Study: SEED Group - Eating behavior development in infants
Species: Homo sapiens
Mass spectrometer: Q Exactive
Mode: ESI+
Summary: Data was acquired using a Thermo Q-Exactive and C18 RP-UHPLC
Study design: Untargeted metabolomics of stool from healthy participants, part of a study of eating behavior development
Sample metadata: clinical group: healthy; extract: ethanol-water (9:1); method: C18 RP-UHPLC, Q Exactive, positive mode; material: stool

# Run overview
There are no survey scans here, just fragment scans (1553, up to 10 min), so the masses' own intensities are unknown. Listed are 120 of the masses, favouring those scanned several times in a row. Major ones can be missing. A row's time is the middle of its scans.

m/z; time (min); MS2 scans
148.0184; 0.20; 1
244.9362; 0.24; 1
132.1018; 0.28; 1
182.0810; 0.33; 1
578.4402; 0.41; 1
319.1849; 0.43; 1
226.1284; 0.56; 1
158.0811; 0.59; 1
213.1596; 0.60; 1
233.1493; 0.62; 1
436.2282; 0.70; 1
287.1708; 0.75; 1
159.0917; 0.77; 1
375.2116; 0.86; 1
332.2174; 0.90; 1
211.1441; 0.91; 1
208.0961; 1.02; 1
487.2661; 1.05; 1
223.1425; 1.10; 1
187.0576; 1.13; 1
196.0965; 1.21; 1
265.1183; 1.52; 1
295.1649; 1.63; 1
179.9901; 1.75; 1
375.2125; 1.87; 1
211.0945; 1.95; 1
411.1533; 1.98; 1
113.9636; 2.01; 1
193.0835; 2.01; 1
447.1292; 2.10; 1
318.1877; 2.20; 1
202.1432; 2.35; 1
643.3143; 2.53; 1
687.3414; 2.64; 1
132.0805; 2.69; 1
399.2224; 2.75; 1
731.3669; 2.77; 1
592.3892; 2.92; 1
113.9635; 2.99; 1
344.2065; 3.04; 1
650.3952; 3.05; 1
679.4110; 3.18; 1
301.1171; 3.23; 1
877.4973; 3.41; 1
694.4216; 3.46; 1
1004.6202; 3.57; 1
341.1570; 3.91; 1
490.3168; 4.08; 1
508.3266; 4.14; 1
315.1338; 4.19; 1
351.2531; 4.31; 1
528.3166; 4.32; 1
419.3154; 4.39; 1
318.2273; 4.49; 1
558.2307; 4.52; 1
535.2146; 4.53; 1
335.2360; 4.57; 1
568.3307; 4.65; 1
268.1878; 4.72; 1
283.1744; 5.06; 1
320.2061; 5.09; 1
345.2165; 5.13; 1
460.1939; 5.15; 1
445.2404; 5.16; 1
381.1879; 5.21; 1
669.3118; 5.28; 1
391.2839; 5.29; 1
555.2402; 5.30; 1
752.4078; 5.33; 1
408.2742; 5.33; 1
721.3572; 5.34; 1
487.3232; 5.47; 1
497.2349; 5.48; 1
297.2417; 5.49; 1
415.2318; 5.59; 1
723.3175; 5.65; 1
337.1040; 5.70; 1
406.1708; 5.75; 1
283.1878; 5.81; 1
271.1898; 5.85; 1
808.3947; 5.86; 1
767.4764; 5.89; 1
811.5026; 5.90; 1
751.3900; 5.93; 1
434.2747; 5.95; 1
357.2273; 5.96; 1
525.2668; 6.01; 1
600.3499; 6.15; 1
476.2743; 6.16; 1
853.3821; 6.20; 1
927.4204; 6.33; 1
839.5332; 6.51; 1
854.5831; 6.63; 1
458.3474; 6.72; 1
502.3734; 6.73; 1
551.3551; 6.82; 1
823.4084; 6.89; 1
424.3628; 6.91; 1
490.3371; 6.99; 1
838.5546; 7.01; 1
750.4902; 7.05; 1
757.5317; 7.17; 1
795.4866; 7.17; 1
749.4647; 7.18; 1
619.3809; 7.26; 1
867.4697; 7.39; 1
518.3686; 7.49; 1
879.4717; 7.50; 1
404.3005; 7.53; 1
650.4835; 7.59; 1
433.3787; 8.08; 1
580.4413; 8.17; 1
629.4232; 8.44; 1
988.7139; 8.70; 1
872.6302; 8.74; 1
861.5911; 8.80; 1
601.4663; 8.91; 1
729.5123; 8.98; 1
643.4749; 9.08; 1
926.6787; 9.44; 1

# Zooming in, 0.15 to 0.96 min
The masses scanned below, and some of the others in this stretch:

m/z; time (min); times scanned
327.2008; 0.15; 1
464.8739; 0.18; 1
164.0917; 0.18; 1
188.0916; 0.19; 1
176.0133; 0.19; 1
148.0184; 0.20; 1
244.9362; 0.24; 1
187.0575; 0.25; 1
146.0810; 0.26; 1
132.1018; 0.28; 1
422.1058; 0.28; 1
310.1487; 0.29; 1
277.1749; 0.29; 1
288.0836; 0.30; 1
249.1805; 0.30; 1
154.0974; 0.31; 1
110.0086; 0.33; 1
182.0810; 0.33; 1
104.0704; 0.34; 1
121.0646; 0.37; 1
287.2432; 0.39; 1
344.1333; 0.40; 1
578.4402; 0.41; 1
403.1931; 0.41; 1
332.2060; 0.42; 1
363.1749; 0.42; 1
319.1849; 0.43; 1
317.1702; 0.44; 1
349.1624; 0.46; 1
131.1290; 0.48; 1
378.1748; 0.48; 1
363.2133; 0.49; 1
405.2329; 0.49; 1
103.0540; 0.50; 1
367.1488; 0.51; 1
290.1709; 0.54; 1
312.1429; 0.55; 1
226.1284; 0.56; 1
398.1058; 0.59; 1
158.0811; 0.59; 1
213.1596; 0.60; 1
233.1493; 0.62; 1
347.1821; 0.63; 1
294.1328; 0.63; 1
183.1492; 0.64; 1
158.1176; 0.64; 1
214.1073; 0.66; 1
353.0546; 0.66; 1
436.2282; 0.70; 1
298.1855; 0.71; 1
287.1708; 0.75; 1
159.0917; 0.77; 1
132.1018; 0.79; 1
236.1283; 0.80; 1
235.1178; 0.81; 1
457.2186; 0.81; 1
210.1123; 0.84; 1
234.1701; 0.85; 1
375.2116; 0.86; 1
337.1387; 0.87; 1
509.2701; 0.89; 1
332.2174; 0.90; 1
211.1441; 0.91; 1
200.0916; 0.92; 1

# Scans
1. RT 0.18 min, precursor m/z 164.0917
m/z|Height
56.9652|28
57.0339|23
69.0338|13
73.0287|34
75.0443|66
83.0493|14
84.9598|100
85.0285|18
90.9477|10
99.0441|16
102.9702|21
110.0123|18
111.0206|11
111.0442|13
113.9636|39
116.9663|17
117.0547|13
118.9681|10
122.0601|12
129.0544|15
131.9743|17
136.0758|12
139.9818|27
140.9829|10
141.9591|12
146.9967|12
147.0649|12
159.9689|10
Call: Ion formula probably C6H14NO4+. Some main peaks are unassigned, so the spectrum may be mixed.

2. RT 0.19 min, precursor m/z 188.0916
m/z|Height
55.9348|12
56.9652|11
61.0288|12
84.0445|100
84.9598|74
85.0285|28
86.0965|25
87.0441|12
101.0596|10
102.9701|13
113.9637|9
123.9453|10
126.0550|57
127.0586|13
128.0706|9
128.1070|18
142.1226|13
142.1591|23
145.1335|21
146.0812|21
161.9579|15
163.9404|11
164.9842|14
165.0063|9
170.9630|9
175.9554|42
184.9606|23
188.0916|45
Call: Ion formula probably C8H14NO4+.

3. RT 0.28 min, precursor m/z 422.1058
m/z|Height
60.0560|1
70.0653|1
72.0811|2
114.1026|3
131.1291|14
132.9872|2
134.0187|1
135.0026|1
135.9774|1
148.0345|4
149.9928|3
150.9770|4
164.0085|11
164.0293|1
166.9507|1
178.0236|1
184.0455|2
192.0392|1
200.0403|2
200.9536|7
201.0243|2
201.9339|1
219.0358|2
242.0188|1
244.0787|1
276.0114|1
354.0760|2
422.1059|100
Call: Small ions: 131.1291 C5H15N4+, 114.1026 C5H12N3+, 72.0811 C4H10N+, 70.0653 C4H8N+. No confident formula. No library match.

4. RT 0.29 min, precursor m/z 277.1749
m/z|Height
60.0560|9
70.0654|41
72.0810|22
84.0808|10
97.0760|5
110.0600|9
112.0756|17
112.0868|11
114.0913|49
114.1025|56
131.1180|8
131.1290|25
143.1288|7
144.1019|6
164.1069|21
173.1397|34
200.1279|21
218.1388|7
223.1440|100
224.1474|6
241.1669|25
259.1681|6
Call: Ion formula probably C12H25N2O5+.
Peak assignments: 223.1440 C12H19N2O2+ loss of 3 H2O; 218.1388 C10H20NO4+ loss of C2H5NO; 200.1279 C10H18NO3+ loss of C2H7NO2; 164.1069 C10H14NO+; 144.1019 C7H14NO2+; 131.1180 C6H15N2O+; 114.0913 C6H12NO+; 112.0756 C6H10NO+; 110.0600 C6H8NO+; 97.0760 C5H9N2+; 84.0808 C5H10N+; 72.0810 C4H10N+; 70.0654 C4H8N+

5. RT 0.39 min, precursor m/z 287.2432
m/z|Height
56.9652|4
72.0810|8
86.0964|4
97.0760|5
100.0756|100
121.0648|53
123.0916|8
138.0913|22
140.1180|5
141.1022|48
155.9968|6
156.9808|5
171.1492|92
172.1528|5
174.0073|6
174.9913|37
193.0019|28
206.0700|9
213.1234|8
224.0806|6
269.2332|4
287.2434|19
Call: Tentatively N1,N12-Diacetylspermine, CC(=O)NCCCNCCCCNCCCNC(C)=O (C14H30N4O2, [M+H]+).
Peak assignments: 287.2434 C14H31N4O2+ (precursor); 269.2332 C14H29N4O+ loss of H2O; 171.1492 C9H19N2O+; 141.1022 C7H13N2O+; 140.1180 C7H14N3+; 138.0913 C8H12NO+; 123.0916 C7H11N2+; 121.0648 C8H9O+; 100.0756 C5H10NO+; 97.0760 C5H9N2+; 86.0964 C5H12N+; 72.0810 C4H10N+
Ranked candidates for C14H30N4O2 [M+H]+: N1,N12-Diacetylspermine, CC(=O)NCCCNCCCCNCCCNC(C)=O, p=60%; not listed, p=40%

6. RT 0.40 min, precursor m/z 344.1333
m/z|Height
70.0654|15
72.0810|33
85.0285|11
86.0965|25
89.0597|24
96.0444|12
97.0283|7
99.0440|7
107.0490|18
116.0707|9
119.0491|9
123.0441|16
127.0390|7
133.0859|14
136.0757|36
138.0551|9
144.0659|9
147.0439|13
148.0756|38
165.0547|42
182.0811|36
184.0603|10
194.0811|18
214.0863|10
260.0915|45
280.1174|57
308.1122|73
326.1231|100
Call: Ion C15H22NO8+, likely [M+H]+ of C15H21NO8; structure open.
Peak assignments: 326.1231 C15H20NO7+ loss of H2O; 308.1122 C15H18NO6+ loss of 2 H2O; 280.1174 C14H18NO5+ loss of CH2O2 + H2O; 260.0915 C14H14NO4+; 214.0863 C13H12NO2+; 194.0811 C10H12NO3+; 184.0603 C8H10NO4+; 182.0811 C9H12NO3+; 165.0547 C9H9O3+; 148.0756 C9H10NO+; 147.0439 C9H7O2+; 144.0659 C6H10NO3+; 138.0551 C7H8NO2+; 136.0757 C8H10NO+; 127.0390 C6H7O3+; 123.0441 C7H7O2+; 119.0491 C8H7O+; 116.0707 C5H10NO2+; 107.0490 C7H7O+; 99.0440 C5H7O2+; 97.0283 C5H5O2+; 96.0444 C5H6NO+; 89.0597 C4H9O2+; 86.0965 C5H12N+; 85.0285 C4H5O2+; 72.0810 C4H10N+; 70.0654 C4H8N+
Ranked candidates for C15H21NO8 [M+H]+: N-(1-deoxy-fructopyranos-1-yl)-tyrosine betaine, O=C(O)C(Cc1ccc(O)cc1)NCC1(O)OCC(O)C(O)C1O, p=18%; N-Fructosyl tyrosine, O=C(O)C(Cc1ccc(O)cc1)NCC1(O)OC(CO)C(O)C1O, p=17%; O=C(O)C(Cc1ccc(O)cc1)NCC(=O)C(O)C(O)C(O)CO, p=3%; not listed, p=62%

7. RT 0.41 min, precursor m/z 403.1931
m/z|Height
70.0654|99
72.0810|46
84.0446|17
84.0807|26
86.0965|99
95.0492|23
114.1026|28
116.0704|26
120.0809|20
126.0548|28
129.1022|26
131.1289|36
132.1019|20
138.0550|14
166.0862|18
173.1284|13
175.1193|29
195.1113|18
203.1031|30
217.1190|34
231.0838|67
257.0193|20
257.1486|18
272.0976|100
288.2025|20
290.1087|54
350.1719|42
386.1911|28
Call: Small ions: 173.1284 C8H17N2O2+, 138.0550 C7H8NO2+, 132.1019 C6H14NO2+, 131.1289 C5H15N4+, 129.1022 C6H13N2O+, 126.0548 C6H8NO2+, 120.0809 C8H10N+, 116.0704 C5H10NO2+, 114.1026 C5H12N3+, 95.0492 C6H7O+, 86.0965 C5H12N+, 84.0807 C5H10N+, 84.0446 C4H6NO+, 72.0810 C4H10N+, 70.0654 C4H8N+. Possible markers: 120.0809 (phenylalanine immonium), 86.0965 (leucine or isoleucine immonium), 84.0807 (lysine or pipecolate immonium). No confident formula. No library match.

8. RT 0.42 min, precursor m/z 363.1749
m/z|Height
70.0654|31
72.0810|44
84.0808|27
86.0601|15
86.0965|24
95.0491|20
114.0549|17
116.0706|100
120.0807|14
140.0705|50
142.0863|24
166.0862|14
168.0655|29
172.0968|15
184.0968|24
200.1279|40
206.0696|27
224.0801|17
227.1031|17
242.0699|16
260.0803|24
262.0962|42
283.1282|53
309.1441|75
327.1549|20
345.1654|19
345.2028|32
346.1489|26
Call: Losses from the precursor: NH3 to 346.1489, H2O to 345.1654, 2 H2O to 327.1549, 3 H2O to 309.1441. Ranked ion formulas (unconfirmed): C15H27N2O8+, score 0.66. If right, neutral C15H26N2O8, [M+H]+. Under C15H27N2O8+: fragments: 346.1489 C15H24NO8+, 345.1654 C15H25N2O7+, 327.1549 C15H23N2O6+, 309.1441 C15H21N2O5+, 283.1282 C13H19N2O5+, 227.1031 C10H15N2O4+, 200.1279 C10H18NO3+, 184.0968 C9H14NO3+, 172.0968 C8H14NO3+, 168.0655 C8H10NO3+, 166.0862 C9H12NO2+, 142.0863 C7H12NO2+, 140.0705 C7H10NO2+, 120.0807 C8H10N+, 116.0706 C5H10NO2+, 114.0549 C5H8NO2+, 95.0491 C6H7O+, 86.0965 C5H12N+, 86.0601 C4H8NO+, 84.0808 C5H10N+, 72.0810 C4H10N+, 70.0654 C4H8N+. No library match.

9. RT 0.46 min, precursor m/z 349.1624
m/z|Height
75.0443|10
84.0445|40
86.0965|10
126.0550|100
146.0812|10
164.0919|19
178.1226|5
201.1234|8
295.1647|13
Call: Small ions: 164.0919 C6H14NO4+, 146.0812 C6H12NO3+, 126.0550 C6H8NO2+, 86.0965 C5H12N+, 84.0445 C4H6NO+, 75.0443 C3H7O2+. Possible markers: 84.0445 (glutamate or glutamine fragment). No confident formula. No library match.

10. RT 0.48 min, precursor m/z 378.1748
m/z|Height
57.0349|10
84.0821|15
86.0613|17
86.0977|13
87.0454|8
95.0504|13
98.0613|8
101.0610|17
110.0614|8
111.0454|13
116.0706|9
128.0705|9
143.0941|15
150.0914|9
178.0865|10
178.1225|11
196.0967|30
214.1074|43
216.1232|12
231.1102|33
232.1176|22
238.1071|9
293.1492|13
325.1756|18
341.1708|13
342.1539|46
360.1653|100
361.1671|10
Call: Ion C16H28NO9+, likely [M+H]+ of C16H27NO9; structure open.
Peak assignments: 360.1653 C16H26NO8+ loss of H2O; 342.1539 C16H24NO7+ loss of 2 H2O; 232.1176 C10H18NO5+; 216.1232 C10H18NO4+; 214.1074 C10H16NO4+; 196.0967 C10H14NO3+; 178.1225 C11H16NO+; 178.0865 C10H12NO2+; 150.0914 C9H12NO+; 128.0705 C6H10NO2+; 116.0706 C5H10NO2+

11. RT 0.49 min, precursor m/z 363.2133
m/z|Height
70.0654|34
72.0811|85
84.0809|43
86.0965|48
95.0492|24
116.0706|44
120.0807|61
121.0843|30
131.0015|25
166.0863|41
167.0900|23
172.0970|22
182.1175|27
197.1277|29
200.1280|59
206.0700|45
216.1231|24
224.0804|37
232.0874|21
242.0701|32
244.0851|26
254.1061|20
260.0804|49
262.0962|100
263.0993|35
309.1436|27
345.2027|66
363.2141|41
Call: Ion C16H31N2O7+, likely [M+H]+ of C16H30N2O7; structure open. This scan alone may not settle the call.
Peak assignments: 363.2141 C16H31N2O7+ (precursor); 345.2027 C16H29N2O6+ loss of H2O; 216.1231 C10H18NO4+; 200.1280 C10H18NO3+; 197.1277 C10H17N2O2+; 182.1175 C10H16NO2+; 172.0970 C8H14NO3+; 166.0863 C9H12NO2+; 120.0807 C8H10N+; 116.0706 C5H10NO2+; 95.0492 C6H7O+; 86.0965 C5H12N+; 84.0809 C5H10N+; 72.0811 C4H10N+; 70.0654 C4H8N+

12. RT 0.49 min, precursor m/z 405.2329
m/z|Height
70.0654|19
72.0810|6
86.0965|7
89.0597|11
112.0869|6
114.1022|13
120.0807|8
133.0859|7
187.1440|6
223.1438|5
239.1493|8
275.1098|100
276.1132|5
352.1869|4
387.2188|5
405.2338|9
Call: Ion formula probably C17H33N4O7+. This scan alone may not settle the call.

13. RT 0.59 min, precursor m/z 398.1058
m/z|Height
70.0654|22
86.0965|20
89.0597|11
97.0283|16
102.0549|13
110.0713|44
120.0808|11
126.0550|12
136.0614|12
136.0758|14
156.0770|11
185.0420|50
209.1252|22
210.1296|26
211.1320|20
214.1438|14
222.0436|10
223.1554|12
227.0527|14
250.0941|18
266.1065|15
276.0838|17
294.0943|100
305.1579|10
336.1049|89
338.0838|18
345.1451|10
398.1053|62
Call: Ion C15H21NNaO10+, likely [M+Na]+ of C15H21NO10; structure open.
Peak assignments: 398.1053 C15H21NNaO10+ (precursor); 338.0838 C13H17NNaO8+ loss of C2H4O2; 336.1049 C14H19NNaO7+ loss of CH2O3; 294.0943 C12H17NNaO6+; 276.0838 C12H15NNaO5+; 227.0527 C8H12NaO6+; 214.1438 C11H20NO3+; 211.1320 C12H19O3+; 185.0420 C6H10NaO5+; 136.0758 C8H10NO+; 136.0614 C4H10NO4+; 126.0550 C6H8NO2+; 120.0808 C8H10N+; 102.0549 C4H8NO2+; 97.0283 C5H5O2+; 89.0597 C4H9O2+; 86.0965 C5H12N+; 70.0654 C4H8N+

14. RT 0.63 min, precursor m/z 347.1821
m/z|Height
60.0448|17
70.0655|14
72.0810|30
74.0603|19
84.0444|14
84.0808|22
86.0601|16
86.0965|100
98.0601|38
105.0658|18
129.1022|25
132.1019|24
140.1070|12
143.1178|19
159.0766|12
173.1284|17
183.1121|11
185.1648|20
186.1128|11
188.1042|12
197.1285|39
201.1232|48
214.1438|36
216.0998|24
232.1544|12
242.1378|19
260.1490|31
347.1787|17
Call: Ion formula probably C15H27N2O7+. This scan alone may not settle the call.
Peak assignments: 347.1787 C15H27N2O7+ (precursor); 260.1490 C12H22NO5+ loss of C3H5NO2; 242.1378 C12H20NO4+; 232.1544 C11H22NO4+; 214.1438 C11H20NO3+; 201.1232 C9H17N2O3+; 197.1285 C10H17N2O2+; 186.1128 C9H16NO3+; 185.1648 C10H21N2O+; 183.1121 C9H15N2O2+; 173.1284 C8H17N2O2+; 159.0766 C6H11N2O3+; 143.1178 C7H15N2O+; 140.1070 C8H14NO+; 132.1019 C6H14NO2+; 129.1022 C6H13N2O+; 105.0658 C3H9N2O2+; 98.0601 C5H8NO+; 86.0965 C5H12N+; 86.0601 C4H8NO+; 84.0808 C5H10N+; 84.0444 C4H6NO+; 74.0603 C3H8NO+; 72.0810 C4H10N+; 70.0655 C4H8N+; 60.0448 C2H6NO+

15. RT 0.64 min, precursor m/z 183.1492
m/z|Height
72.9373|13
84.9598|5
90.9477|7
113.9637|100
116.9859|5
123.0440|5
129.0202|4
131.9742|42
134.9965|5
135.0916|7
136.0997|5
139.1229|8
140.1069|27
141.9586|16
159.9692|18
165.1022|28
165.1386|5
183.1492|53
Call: Ion formula probably C10H19N2O+. This scan alone may not settle the call. Some main peaks are unassigned, so the spectrum may be mixed.

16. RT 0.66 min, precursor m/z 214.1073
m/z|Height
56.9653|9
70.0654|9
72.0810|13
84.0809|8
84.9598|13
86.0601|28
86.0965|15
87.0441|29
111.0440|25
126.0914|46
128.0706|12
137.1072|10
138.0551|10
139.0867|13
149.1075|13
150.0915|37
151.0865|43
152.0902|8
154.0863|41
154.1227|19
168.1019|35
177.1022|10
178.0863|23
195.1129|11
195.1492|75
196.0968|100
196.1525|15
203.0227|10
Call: Ion formula C10H16NO4+; adduct and structure open.
Peak assignments: 196.0968 C10H14NO3+ loss of H2O; 178.0863 C10H12NO2+ loss of 2 H2O; 168.1019 C9H14NO2+ loss of CH2O2; 154.0863 C8H12NO2+ loss of C2H4O2; 150.0915 C9H12NO+ loss of CH2O2 + H2O; 138.0551 C7H8NO2+ loss of C3H8O2; 128.0706 C6H10NO2+ loss of C4H6O2; 126.0914 C7H12NO+ loss of C3H4O3; 111.0440 C6H7O2+; 87.0441 C4H7O2+; 86.0965 C5H12N+; 86.0601 C4H8NO+; 84.0809 C5H10N+; 72.0810 C4H10N+; 70.0654 C4H8N+

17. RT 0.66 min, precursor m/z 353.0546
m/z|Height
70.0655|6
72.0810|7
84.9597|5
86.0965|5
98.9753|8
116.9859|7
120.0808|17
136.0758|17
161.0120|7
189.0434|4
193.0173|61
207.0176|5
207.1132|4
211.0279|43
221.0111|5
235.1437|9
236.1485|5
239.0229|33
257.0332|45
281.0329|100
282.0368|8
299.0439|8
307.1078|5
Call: Small ions: 136.0758 C8H10NO+, 120.0808 C8H10N+, 86.0965 C5H12N+, 72.0810 C4H10N+, 70.0655 C4H8N+. Possible markers: 136.0758 (tyrosine immonium), 120.0808 (phenylalanine immonium). Ranked ion formulas (unconfirmed): C13H13N4O6S+, score 0.44. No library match.

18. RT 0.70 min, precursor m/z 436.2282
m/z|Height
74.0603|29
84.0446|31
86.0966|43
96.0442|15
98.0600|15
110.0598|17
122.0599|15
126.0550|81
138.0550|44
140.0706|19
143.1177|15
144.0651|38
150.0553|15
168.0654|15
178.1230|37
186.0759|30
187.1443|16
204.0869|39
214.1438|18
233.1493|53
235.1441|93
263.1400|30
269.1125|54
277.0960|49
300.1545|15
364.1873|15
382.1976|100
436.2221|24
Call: Ion C18H34N3O9+, likely [M+H]+ of C18H33N3O9; structure open. Likely class: Organooxygen compounds. This scan alone may not settle the call.
Peak assignments: 382.1976 C18H28N3O6+ loss of 3 H2O; 364.1873 C18H26N3O5+; 300.1545 C13H22N3O5+; 235.1441 C13H19N2O2+; 233.1493 C10H21N2O4+; 214.1438 C11H20NO3+; 204.0869 C8H14NO5+; 187.1443 C9H19N2O2+; 186.0759 C8H12NO4+; 178.1230 C11H16NO+; 168.0654 C8H10NO3+; 150.0553 C8H8NO2+; 144.0651 C6H10NO3+; 143.1177 C7H15N2O+; 140.0706 C7H10NO2+; 138.0550 C7H8NO2+; 126.0550 C6H8NO2+; 122.0599 C7H8NO+; 110.0598 C6H8NO+; 98.0600 C5H8NO+; 96.0442 C5H6NO+; 86.0966 C5H12N+; 84.0446 C4H6NO+; 74.0603 C3H8NO+
Ranked candidates for C18H33N3O9 [M+H]+: CC(=O)NC1C(OC(C)C(N)C(=O)NC(CC(C)C)C(=O)O)OC(CO)C(O)C1O (in silico), p=8%; CCC(C)C(NC(=O)C(N)C(C)OC1OC(CO)C(O)C(O)C1NC(C)=O)C(=O)O (in silico), p=5%; not listed, p=87%

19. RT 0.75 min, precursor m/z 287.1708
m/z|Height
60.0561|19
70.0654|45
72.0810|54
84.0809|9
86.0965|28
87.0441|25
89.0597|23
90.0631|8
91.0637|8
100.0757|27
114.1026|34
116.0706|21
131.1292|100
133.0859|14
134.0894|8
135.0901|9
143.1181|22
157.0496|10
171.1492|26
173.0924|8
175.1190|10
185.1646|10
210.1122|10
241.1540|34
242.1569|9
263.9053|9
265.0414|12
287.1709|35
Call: Ion formula probably C12H23N4O4+.
Peak assignments: 287.1709 C12H23N4O4+ (precursor); 210.1122 C11H16NO3+ loss of CH7N3O; 185.1646 C10H21N2O+; 175.1190 C6H15N4O2+; 173.0924 C7H13N2O3+; 171.1492 C9H19N2O+; 157.0496 C7H9O4+; 143.1181 C7H15N2O+; 131.1292 C5H15N4+; 116.0706 C5H10NO2+; 114.1026 C5H12N3+; 100.0757 C5H10NO+; 89.0597 C4H9O2+; 87.0441 C4H7O2+; 86.0965 C5H12N+; 84.0809 C5H10N+; 72.0810 C4H10N+; 70.0654 C4H8N+

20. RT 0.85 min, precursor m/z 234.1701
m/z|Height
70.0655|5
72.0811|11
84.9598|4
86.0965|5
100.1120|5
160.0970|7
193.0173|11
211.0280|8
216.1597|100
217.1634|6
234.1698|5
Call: Ion C11H24NO4+, likely [M+H]+ of C11H23NO4; structure open.
Peak assignments: 234.1698 C11H24NO4+ (precursor); 216.1597 C11H22NO3+ loss of H2O; 160.0970 C7H14NO3+ loss of C4H10O; 100.1120 C6H14N+; 86.0965 C5H12N+; 72.0811 C4H10N+; 70.0655 C4H8N+

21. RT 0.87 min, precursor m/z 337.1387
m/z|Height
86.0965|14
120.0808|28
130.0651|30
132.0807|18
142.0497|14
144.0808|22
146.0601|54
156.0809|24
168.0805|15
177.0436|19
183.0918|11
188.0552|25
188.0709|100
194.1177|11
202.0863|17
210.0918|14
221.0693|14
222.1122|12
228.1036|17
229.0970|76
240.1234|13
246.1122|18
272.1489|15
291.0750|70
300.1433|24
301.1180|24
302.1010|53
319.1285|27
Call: Ion C16H21N2O6+, likely [M+H]+ of C16H20N2O6; structure open.
Peak assignments: 319.1285 C16H19N2O5+ loss of H2O; 302.1010 C16H16NO5+ loss of H2O + NH3; 301.1180 C16H17N2O4+ loss of 2 H2O; 291.0750 C14H13NO6+•; 246.1122 C14H16NO3+ loss of C2H5NO3; 240.1234 C12H18NO4+ loss of C4H3NO2; 229.0970 C13H13N2O2+; 222.1122 C12H16NO3+; 210.0918 C14H12NO+; 202.0863 C12H12NO2+; 194.1177 C11H16NO2+; 188.0709 C11H10NO2+; 188.0552 C7H10NO5+; 183.0918 C12H11N2+; 168.0805 C12H10N+; 156.0809 C11H10N+; 146.0601 C9H8NO+; 144.0808 C10H10N+; 142.0497 C6H8NO3+; 132.0807 C9H10N+; 130.0651 C9H8N+; 120.0808 C8H10N+; 86.0965 C5H12N+

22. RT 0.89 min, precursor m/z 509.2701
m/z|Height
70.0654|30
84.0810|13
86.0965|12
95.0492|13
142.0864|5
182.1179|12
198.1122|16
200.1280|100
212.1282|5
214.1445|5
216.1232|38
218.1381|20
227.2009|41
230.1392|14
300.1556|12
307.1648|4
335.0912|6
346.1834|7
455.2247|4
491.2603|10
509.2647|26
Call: Ranked ion formulas (unconfirmed): C22H41N2O11+, score 0.75. Under C22H41N2O11+: fragments: 491.2603 C22H39N2O10+, 455.2247 C18H35N2O11+, 230.1392 C11H20NO4+, 227.2009 C14H27O2+, 218.1381 C10H20NO4+, 216.1232 C10H18NO4+, 214.1445 C11H20NO3+, 212.1282 C11H18NO3+, 200.1280 C10H18NO3+, 198.1122 C10H16NO3+, 182.1179 C10H16NO2+, 142.0864 C7H12NO2+, 95.0492 C6H7O+, 86.0965 C5H12N+, 84.0810 C5H10N+, 70.0654 C4H8N+. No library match.

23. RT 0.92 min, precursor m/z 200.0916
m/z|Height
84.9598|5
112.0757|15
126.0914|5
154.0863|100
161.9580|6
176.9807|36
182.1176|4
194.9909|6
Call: Ion formula C9H14NO4+; adduct and structure open.
Peak assignments: 154.0863 C8H12NO2+ loss of CH2O2; 126.0914 C7H12NO+ loss of C2H2O3; 112.0757 C6H10NO+ loss of C3H4O3
Ranked candidates for C9H13NO4 [M+H]+: 1-(2-oxopropanoyl)piperidine-2-carboxylic acid, CC(=O)C(=O)N1CCCCC1C(=O)O, p=33%; 1-(2-oxobutanoyl)pyrrolidine-2-carboxylic acid, CCC(=O)C(=O)N1CCCC1C(=O)O, p=5%; not listed, p=62%

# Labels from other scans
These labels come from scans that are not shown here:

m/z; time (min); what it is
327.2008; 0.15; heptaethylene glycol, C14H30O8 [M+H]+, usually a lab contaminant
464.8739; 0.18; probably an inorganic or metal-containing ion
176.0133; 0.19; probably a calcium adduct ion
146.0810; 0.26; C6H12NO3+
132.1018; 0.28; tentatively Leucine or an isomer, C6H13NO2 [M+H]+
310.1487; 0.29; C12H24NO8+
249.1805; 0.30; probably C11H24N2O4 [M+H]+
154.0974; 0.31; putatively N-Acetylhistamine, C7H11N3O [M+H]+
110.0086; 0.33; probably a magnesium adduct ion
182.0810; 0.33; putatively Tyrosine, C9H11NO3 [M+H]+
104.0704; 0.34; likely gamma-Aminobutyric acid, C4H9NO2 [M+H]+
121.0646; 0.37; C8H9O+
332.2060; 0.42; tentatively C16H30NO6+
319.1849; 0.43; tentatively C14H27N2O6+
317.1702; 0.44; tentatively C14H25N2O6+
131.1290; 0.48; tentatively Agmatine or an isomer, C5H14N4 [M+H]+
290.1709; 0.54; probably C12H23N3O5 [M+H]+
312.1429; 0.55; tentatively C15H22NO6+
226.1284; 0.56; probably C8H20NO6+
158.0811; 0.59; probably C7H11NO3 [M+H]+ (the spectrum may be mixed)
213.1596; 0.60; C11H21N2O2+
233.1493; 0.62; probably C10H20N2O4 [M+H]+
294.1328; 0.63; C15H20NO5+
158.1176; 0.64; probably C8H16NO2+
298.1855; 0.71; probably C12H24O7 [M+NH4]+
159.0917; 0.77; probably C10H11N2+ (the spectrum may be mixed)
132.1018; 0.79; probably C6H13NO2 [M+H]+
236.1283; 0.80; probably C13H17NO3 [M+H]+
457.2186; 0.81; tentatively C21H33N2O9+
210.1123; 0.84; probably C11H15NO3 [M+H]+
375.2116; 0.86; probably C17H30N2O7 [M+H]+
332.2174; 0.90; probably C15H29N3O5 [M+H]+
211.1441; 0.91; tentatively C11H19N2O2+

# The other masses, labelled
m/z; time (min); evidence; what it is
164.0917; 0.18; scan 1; tentatively C6H14NO4+ (the spectrum may be mixed)
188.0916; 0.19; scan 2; tentatively C8H14NO4+
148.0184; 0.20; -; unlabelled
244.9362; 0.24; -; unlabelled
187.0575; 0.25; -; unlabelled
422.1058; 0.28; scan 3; unlabelled
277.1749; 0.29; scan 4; tentatively C12H25N2O5+
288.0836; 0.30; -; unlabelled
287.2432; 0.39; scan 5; tentatively N1,N12-Diacetylspermine, C14H30N4O2 [M+H]+
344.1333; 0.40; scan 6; probably C15H21NO8 [M+H]+
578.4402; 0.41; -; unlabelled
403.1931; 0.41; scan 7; unlabelled
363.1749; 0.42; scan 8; unlabelled
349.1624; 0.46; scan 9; unlabelled
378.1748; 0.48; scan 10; probably C16H27NO9 [M+H]+
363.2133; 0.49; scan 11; probably C16H30N2O7 [M+H]+
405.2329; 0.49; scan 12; tentatively C17H33N4O7+
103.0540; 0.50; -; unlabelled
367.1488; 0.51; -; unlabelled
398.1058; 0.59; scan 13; probably C15H21NO10 [M+Na]+
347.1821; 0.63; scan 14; tentatively C15H27N2O7+
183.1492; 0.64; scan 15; tentatively C10H19N2O+ (the spectrum may be mixed)
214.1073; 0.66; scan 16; C10H16NO4+
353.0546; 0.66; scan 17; unlabelled
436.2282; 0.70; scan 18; probably C18H33N3O9 [M+H]+
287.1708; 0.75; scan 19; tentatively C12H23N4O4+
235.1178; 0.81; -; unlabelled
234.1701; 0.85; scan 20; probably C11H23NO4 [M+H]+
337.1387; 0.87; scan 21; probably C16H20N2O6 [M+H]+
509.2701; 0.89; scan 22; unlabelled
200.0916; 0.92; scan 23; C9H14NO4+